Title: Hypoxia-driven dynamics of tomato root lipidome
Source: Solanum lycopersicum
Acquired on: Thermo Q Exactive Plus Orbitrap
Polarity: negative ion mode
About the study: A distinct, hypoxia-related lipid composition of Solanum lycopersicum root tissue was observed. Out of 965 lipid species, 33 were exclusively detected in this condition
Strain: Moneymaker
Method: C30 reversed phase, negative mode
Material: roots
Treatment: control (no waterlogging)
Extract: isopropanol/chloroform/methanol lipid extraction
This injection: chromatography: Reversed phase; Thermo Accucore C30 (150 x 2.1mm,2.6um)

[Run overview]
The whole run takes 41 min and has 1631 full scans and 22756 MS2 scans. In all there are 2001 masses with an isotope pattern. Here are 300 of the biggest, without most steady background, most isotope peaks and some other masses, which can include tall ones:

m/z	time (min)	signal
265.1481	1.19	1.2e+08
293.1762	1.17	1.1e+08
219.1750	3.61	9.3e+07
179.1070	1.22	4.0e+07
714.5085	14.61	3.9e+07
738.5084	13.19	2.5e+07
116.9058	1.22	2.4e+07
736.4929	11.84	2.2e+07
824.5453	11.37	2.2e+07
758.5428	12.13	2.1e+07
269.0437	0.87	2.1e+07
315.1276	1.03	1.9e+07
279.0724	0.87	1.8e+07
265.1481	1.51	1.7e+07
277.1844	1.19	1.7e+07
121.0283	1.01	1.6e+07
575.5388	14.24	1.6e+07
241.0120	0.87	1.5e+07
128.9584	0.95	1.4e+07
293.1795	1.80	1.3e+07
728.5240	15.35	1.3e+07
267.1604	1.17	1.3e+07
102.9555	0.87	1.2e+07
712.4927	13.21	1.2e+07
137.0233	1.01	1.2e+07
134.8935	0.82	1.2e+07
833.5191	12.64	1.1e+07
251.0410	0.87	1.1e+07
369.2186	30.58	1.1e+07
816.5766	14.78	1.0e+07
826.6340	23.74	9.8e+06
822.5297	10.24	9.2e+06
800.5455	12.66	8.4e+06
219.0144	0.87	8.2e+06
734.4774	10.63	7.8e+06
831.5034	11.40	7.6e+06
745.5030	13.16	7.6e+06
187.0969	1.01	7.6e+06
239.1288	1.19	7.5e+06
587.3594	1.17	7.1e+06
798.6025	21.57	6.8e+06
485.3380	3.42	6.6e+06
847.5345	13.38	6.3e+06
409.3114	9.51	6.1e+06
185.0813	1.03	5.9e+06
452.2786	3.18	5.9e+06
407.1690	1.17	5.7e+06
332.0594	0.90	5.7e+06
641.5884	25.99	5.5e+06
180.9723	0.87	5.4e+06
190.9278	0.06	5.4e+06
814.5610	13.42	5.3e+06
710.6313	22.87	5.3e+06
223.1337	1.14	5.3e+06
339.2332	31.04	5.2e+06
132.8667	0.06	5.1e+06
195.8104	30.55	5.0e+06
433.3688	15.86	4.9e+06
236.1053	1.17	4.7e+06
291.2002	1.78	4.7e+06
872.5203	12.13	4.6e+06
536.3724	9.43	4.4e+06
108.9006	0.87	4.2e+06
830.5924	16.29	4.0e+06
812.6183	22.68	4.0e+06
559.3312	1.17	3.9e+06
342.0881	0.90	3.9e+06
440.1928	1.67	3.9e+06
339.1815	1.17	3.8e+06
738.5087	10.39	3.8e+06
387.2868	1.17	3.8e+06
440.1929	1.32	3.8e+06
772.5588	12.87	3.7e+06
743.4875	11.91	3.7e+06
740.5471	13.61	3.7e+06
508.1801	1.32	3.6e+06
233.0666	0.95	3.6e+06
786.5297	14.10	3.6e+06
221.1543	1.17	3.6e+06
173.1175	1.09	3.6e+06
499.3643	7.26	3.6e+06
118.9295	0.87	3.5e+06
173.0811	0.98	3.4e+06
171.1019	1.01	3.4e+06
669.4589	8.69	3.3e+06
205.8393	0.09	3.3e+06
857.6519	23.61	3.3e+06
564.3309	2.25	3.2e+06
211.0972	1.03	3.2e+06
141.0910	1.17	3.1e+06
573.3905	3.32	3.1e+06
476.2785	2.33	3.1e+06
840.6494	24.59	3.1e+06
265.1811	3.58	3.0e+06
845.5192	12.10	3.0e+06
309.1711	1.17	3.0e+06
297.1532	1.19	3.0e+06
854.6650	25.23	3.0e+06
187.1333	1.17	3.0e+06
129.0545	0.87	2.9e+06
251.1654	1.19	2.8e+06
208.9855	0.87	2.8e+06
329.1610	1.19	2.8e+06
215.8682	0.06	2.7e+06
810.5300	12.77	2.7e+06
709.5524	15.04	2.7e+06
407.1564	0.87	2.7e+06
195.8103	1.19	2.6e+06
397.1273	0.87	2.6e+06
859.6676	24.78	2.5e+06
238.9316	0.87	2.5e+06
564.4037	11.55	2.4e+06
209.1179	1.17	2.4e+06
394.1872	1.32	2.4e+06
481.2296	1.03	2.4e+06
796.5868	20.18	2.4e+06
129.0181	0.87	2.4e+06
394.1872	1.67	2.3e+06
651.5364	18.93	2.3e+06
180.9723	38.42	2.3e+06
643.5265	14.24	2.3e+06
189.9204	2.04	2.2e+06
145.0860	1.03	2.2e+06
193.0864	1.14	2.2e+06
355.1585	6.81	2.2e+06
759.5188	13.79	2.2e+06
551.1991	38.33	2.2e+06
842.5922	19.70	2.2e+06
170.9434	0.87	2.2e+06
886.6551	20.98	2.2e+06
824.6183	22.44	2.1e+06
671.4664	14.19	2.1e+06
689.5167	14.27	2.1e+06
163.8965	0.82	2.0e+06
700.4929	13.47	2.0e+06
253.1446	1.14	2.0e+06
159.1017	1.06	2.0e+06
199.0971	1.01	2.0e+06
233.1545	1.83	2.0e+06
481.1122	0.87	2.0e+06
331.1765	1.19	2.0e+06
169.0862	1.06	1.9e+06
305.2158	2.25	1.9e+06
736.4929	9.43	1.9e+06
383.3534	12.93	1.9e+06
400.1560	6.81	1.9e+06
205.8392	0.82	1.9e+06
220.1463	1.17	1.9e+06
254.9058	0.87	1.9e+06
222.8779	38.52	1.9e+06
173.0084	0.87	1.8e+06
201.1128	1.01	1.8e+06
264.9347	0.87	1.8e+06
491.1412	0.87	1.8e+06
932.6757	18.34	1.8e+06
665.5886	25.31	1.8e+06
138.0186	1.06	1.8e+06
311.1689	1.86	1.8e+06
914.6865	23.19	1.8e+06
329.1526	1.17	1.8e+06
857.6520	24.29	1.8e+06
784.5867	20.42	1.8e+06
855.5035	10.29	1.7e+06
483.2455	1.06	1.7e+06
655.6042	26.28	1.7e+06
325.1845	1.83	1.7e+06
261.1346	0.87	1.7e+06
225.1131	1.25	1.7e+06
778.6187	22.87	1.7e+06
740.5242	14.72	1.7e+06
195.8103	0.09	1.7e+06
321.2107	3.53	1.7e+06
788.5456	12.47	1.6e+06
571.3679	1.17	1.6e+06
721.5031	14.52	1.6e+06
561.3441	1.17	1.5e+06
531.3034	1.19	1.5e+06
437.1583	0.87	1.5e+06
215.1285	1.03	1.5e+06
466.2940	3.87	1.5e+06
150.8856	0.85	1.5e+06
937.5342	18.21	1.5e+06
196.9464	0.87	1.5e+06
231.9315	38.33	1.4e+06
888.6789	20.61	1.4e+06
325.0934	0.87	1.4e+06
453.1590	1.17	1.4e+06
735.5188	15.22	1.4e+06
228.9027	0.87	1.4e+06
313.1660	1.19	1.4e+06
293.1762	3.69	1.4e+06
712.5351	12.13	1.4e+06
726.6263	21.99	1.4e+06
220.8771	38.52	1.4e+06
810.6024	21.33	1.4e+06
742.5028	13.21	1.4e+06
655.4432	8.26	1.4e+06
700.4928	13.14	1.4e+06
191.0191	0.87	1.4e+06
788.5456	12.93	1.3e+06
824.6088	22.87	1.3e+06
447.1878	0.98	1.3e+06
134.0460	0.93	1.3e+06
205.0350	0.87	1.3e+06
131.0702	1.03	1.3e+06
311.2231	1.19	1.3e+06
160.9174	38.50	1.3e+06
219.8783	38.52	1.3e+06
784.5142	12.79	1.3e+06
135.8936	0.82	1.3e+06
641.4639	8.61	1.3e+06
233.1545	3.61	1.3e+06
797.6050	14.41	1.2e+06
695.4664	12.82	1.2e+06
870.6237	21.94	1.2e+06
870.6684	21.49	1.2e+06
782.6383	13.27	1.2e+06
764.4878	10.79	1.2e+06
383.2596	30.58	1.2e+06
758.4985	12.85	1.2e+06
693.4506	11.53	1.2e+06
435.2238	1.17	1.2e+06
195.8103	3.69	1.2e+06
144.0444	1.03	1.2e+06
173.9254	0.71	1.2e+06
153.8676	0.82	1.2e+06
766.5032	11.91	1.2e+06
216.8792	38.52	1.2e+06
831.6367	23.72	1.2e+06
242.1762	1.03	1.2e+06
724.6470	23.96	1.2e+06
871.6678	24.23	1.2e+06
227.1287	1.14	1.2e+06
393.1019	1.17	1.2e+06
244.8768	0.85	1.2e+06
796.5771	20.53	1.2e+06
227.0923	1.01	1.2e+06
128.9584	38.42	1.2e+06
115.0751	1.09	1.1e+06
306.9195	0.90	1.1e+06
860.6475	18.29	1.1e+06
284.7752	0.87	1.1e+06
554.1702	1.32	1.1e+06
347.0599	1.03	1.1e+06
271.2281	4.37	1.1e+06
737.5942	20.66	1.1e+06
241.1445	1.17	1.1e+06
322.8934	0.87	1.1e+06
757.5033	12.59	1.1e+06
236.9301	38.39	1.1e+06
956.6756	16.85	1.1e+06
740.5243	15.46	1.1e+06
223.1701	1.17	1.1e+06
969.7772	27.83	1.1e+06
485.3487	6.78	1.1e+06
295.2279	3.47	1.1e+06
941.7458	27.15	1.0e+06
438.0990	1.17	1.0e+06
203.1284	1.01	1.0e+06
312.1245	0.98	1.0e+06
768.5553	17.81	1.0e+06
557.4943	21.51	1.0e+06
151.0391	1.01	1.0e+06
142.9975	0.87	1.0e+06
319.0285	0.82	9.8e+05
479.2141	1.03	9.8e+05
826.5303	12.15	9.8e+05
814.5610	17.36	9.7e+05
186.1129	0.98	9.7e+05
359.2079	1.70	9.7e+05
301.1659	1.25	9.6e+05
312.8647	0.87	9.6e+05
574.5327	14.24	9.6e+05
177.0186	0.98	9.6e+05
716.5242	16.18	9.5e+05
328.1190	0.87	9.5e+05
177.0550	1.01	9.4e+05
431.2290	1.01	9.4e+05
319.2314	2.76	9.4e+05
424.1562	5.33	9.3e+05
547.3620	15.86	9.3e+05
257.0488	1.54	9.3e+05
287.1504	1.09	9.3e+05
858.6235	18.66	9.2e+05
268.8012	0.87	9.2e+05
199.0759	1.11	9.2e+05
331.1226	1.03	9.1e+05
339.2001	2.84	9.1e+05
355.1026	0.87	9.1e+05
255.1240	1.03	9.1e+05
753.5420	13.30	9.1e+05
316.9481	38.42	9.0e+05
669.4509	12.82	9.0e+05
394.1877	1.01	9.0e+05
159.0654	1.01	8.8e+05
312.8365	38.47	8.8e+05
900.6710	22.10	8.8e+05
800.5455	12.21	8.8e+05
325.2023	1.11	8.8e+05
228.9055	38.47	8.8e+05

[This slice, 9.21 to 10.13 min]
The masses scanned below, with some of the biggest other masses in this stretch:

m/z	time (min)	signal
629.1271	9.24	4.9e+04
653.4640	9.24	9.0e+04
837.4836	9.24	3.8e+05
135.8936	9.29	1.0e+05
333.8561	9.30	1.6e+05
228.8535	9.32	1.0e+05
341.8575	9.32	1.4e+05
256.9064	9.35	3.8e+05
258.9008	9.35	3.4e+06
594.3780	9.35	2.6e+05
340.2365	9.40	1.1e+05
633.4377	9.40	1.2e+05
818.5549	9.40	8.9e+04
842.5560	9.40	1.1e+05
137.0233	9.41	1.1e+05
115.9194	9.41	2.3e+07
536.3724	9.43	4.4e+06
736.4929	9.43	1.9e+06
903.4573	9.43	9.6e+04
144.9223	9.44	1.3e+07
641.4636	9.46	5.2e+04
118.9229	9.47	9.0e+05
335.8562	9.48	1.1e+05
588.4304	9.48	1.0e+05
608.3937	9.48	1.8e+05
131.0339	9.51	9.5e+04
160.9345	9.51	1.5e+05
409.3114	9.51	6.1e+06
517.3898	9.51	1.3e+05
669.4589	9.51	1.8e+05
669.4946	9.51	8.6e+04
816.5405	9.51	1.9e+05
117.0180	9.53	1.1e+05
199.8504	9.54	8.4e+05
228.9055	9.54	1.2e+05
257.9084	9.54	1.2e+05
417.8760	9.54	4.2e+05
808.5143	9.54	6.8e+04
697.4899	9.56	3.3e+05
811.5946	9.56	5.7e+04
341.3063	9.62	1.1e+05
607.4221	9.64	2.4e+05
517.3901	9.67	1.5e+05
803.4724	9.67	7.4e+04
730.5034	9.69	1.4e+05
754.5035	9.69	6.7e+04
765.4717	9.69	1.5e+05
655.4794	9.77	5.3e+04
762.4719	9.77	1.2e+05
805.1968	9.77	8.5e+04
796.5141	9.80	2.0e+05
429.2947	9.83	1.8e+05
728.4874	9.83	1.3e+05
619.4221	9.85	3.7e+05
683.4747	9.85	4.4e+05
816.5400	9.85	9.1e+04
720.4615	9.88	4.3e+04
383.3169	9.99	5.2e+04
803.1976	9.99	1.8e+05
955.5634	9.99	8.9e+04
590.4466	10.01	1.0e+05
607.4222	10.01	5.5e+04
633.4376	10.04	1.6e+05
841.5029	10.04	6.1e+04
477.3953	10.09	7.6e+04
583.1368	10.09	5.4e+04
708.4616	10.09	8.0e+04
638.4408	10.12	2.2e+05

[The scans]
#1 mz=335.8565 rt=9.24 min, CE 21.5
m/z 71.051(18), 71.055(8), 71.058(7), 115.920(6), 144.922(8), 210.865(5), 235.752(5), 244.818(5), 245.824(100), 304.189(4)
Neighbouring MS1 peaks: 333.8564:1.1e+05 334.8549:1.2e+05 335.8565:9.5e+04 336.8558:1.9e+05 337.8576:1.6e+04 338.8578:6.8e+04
Likely inorganic or metal-containing ion.

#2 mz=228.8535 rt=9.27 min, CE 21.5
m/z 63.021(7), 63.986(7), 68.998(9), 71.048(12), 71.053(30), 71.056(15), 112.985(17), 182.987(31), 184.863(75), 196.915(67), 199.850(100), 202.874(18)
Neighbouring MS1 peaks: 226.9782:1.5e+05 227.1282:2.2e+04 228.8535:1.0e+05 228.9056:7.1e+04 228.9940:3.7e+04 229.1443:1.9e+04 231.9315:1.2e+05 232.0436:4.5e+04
Likely inorganic or metal-containing ion. The spectrum may be mixed.

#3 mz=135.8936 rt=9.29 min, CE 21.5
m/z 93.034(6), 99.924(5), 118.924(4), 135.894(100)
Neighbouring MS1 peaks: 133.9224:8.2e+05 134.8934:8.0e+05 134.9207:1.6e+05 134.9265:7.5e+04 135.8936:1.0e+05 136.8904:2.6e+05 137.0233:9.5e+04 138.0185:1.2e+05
Likely inorganic or metal-containing ion. A better scan would help confirm this.

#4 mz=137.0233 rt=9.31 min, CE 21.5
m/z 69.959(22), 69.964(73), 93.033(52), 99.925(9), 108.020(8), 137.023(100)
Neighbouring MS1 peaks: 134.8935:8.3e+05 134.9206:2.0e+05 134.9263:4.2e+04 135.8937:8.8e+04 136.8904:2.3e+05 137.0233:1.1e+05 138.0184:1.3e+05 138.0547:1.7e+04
Losses from the precursor: CO2 to 93.033. No confident formula. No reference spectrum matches. The spectrum may be mixed.

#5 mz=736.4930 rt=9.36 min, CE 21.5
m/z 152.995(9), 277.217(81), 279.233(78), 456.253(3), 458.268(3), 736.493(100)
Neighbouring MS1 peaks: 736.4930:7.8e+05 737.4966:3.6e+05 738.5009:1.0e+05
C41H71NO8P-; most likely C41H72NO8P as [M-H]-. No structure assigned.
Annotated peaks:
- 736.493 precursor
- 458.268 C23H41NO6P-
- 279.233 C18H31O2-
- 277.217 C18H29O2-

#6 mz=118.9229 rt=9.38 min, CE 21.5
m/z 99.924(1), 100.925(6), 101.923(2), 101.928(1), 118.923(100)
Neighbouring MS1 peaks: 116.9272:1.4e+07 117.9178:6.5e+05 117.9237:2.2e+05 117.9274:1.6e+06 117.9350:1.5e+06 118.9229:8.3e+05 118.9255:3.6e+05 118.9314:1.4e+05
Likely inorganic or metal-containing ion.

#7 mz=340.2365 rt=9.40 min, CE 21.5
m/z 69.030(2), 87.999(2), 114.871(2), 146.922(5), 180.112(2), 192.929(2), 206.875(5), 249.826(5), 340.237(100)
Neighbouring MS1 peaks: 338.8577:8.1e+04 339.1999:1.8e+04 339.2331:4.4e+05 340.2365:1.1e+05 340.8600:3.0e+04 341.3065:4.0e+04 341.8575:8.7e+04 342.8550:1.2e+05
The ion is C23H31O2-. What was isolated is the M+1 isotope of that ion.

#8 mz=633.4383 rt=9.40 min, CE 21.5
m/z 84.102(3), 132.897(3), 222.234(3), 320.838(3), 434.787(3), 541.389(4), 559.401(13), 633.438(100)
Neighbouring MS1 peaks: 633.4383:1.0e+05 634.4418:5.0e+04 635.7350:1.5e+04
Tentative composition C37H61O8-.
Annotated peaks:
- 633.438 precursor
- 559.401 C34H55O6- loss of C3H6O2
- 541.389 C34H53O5- loss of C3H8O3

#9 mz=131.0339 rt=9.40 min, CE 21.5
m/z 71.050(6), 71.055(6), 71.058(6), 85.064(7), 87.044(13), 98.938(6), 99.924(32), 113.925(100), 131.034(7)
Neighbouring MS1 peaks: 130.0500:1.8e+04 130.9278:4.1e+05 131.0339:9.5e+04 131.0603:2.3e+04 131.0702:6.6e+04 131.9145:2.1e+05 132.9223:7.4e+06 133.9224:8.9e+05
No confident formula. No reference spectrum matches. The spectrum may be mixed.

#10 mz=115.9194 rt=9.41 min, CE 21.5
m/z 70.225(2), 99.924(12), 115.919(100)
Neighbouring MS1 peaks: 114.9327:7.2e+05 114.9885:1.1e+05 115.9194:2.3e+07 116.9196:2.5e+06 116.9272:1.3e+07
Likely inorganic or metal-containing ion. A better scan would help confirm this.

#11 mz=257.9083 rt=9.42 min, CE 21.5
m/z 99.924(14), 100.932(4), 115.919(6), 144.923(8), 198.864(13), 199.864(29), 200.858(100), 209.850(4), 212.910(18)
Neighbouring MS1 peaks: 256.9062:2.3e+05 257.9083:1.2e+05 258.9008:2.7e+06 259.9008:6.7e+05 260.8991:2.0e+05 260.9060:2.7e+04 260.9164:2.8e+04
Likely inorganic or metal-containing ion.

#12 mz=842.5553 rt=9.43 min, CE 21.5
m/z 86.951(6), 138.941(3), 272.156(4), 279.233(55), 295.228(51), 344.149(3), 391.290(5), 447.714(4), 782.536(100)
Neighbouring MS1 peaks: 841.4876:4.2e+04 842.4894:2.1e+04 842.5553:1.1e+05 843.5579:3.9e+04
C45H81NO11P-; most likely C44H80NO9P as [M+HCOO]-. No structure assigned.
Annotated peaks:
- 782.536 C43H77NO9P- loss of C2H4O2
- 295.228 C18H31O3-
- 279.233 C18H31O2-

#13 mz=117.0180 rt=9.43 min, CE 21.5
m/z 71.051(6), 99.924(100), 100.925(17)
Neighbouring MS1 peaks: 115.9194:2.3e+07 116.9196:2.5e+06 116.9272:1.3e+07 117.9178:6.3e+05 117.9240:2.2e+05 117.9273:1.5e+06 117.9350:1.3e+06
Likely inorganic or metal-containing ion. A better scan would help confirm this. The spectrum may be mixed.

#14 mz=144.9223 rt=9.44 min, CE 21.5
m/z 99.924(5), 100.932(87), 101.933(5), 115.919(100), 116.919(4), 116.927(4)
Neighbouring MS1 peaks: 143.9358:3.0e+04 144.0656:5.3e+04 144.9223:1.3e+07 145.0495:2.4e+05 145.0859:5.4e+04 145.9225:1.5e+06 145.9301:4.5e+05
Likely inorganic or metal-containing ion.

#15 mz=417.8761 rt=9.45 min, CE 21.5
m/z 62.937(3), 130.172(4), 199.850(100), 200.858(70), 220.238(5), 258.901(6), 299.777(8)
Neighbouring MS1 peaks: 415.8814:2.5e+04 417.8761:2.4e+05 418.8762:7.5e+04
Likely inorganic or metal-containing ion.

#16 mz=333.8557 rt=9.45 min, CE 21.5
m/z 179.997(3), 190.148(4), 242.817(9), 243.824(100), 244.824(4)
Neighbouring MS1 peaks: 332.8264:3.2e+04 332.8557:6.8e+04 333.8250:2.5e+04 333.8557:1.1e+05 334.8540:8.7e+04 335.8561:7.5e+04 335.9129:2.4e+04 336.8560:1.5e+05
Likely inorganic or metal-containing ion. A better scan would help confirm this.

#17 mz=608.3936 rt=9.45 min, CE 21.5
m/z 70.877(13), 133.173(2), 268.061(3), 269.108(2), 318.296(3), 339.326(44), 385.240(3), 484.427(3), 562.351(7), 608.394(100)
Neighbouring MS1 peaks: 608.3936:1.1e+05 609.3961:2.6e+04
Tentative composition C30H59NO9P-.
Annotated peaks:
- 608.394 precursor
- 562.351 C28H53NO8P- loss of C2H6O
- 339.326 C22H43O2-

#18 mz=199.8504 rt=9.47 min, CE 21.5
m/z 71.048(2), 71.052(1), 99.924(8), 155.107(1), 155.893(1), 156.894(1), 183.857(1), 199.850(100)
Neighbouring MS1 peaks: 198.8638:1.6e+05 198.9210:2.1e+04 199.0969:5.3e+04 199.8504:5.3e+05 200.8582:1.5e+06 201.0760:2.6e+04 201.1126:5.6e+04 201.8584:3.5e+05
Likely inorganic or metal-containing ion.

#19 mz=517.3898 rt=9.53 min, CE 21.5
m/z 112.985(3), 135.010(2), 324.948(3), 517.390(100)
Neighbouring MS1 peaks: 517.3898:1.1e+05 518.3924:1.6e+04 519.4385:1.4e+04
Tentative composition C32H53O5-.

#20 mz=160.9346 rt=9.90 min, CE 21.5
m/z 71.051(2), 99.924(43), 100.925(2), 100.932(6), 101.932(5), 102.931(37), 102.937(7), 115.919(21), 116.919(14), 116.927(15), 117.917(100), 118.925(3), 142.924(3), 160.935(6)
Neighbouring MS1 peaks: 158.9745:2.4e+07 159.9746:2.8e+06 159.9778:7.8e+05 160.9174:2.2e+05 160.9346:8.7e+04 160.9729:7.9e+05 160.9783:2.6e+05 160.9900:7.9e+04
Likely inorganic or metal-containing ion. The spectrum may be mixed.

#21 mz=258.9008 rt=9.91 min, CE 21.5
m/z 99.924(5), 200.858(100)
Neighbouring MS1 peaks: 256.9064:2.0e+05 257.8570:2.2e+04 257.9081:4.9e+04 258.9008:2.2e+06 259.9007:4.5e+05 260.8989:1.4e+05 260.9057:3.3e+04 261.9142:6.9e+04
Likely inorganic or metal-containing ion. A better scan would help confirm this.

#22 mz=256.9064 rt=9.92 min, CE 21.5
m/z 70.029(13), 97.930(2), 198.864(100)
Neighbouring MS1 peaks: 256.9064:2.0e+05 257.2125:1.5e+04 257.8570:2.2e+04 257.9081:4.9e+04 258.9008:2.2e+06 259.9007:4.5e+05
Likely inorganic or metal-containing ion. A better scan would help confirm this.

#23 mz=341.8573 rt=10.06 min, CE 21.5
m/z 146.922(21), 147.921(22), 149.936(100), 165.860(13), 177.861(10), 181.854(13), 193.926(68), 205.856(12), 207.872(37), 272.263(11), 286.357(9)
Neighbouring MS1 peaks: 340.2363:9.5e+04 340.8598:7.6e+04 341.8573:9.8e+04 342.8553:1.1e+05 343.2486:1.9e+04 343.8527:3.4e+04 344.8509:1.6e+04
Likely inorganic or metal-containing ion.

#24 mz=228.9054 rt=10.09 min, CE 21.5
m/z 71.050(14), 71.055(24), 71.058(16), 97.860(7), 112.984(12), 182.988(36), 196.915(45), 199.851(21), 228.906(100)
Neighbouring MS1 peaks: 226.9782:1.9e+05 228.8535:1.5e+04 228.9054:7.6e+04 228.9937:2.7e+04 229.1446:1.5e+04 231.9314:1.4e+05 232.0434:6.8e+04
Likely inorganic or metal-containing ion.

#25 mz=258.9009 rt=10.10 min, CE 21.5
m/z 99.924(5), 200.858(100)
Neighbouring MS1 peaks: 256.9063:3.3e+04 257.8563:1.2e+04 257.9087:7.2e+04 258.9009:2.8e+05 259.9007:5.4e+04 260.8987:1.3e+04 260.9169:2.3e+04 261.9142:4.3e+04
Likely inorganic or metal-containing ion. A better scan would help confirm this.

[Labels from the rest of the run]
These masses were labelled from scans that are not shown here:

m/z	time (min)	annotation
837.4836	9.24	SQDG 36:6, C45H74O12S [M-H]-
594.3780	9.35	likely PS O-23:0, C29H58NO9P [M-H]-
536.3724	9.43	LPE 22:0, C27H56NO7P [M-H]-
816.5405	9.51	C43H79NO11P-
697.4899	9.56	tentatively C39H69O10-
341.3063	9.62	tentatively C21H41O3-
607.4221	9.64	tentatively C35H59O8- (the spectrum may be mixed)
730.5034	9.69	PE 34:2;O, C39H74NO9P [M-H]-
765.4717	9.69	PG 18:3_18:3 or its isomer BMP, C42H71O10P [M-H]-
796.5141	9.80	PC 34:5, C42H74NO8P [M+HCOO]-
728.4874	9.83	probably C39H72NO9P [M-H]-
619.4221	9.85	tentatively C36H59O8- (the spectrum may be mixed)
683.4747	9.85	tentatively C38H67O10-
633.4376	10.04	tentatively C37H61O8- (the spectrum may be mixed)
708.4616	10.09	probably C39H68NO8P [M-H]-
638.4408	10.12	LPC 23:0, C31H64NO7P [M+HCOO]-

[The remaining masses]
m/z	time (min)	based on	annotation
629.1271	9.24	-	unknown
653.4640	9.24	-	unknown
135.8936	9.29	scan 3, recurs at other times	probably an inorganic or metal-containing ion (perhaps background, or a peak's tail)
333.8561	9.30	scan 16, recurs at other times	probably an inorganic or metal-containing ion (perhaps background, or a peak's tail)
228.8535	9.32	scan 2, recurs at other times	probably an inorganic or metal-containing ion (perhaps background, or a peak's tail)
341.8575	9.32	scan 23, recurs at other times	probably an inorganic or metal-containing ion (perhaps background, or a peak's tail)
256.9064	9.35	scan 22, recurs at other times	probably an inorganic or metal-containing ion (perhaps background, or a peak's tail)
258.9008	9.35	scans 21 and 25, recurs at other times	probably an inorganic or metal-containing ion (perhaps background, or a peak's tail)
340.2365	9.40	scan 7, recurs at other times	perhaps an isotope peak of C23H31O2- (perhaps background, or a peak's tail)
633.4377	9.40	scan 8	tentatively C37H61O8-
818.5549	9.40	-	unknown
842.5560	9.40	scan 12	probably C44H80NO9P [M+HCOO]-
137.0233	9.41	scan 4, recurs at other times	unknown (perhaps background, or a peak's tail)
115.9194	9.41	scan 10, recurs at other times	probably an inorganic or metal-containing ion (perhaps background, or a peak's tail)
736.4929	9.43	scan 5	probably C41H72NO8P [M-H]-
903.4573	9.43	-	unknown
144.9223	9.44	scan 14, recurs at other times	probably an inorganic or metal-containing ion (perhaps background, or a peak's tail)
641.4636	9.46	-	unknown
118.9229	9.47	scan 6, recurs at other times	probably an inorganic or metal-containing ion (perhaps background, or a peak's tail)
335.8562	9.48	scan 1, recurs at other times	probably an inorganic or metal-containing ion (perhaps background, or a peak's tail)
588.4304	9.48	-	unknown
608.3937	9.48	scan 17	tentatively C30H59NO9P-
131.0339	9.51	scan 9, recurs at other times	unknown (perhaps background, or a peak's tail)
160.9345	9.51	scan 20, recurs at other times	probably an inorganic or metal-containing ion (perhaps background, or a peak's tail)
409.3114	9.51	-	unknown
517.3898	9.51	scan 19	tentatively C32H53O5-
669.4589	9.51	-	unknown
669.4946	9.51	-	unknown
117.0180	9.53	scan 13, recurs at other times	probably an inorganic or metal-containing ion (perhaps background, or a peak's tail)
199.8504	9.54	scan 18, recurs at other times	probably an inorganic or metal-containing ion (perhaps background, or a peak's tail)
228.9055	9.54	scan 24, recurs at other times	probably an inorganic or metal-containing ion (perhaps background, or a peak's tail)
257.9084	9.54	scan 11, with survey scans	probably an isotope peak of 256.9064
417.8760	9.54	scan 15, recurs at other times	probably an inorganic or metal-containing ion (perhaps background, or a peak's tail)
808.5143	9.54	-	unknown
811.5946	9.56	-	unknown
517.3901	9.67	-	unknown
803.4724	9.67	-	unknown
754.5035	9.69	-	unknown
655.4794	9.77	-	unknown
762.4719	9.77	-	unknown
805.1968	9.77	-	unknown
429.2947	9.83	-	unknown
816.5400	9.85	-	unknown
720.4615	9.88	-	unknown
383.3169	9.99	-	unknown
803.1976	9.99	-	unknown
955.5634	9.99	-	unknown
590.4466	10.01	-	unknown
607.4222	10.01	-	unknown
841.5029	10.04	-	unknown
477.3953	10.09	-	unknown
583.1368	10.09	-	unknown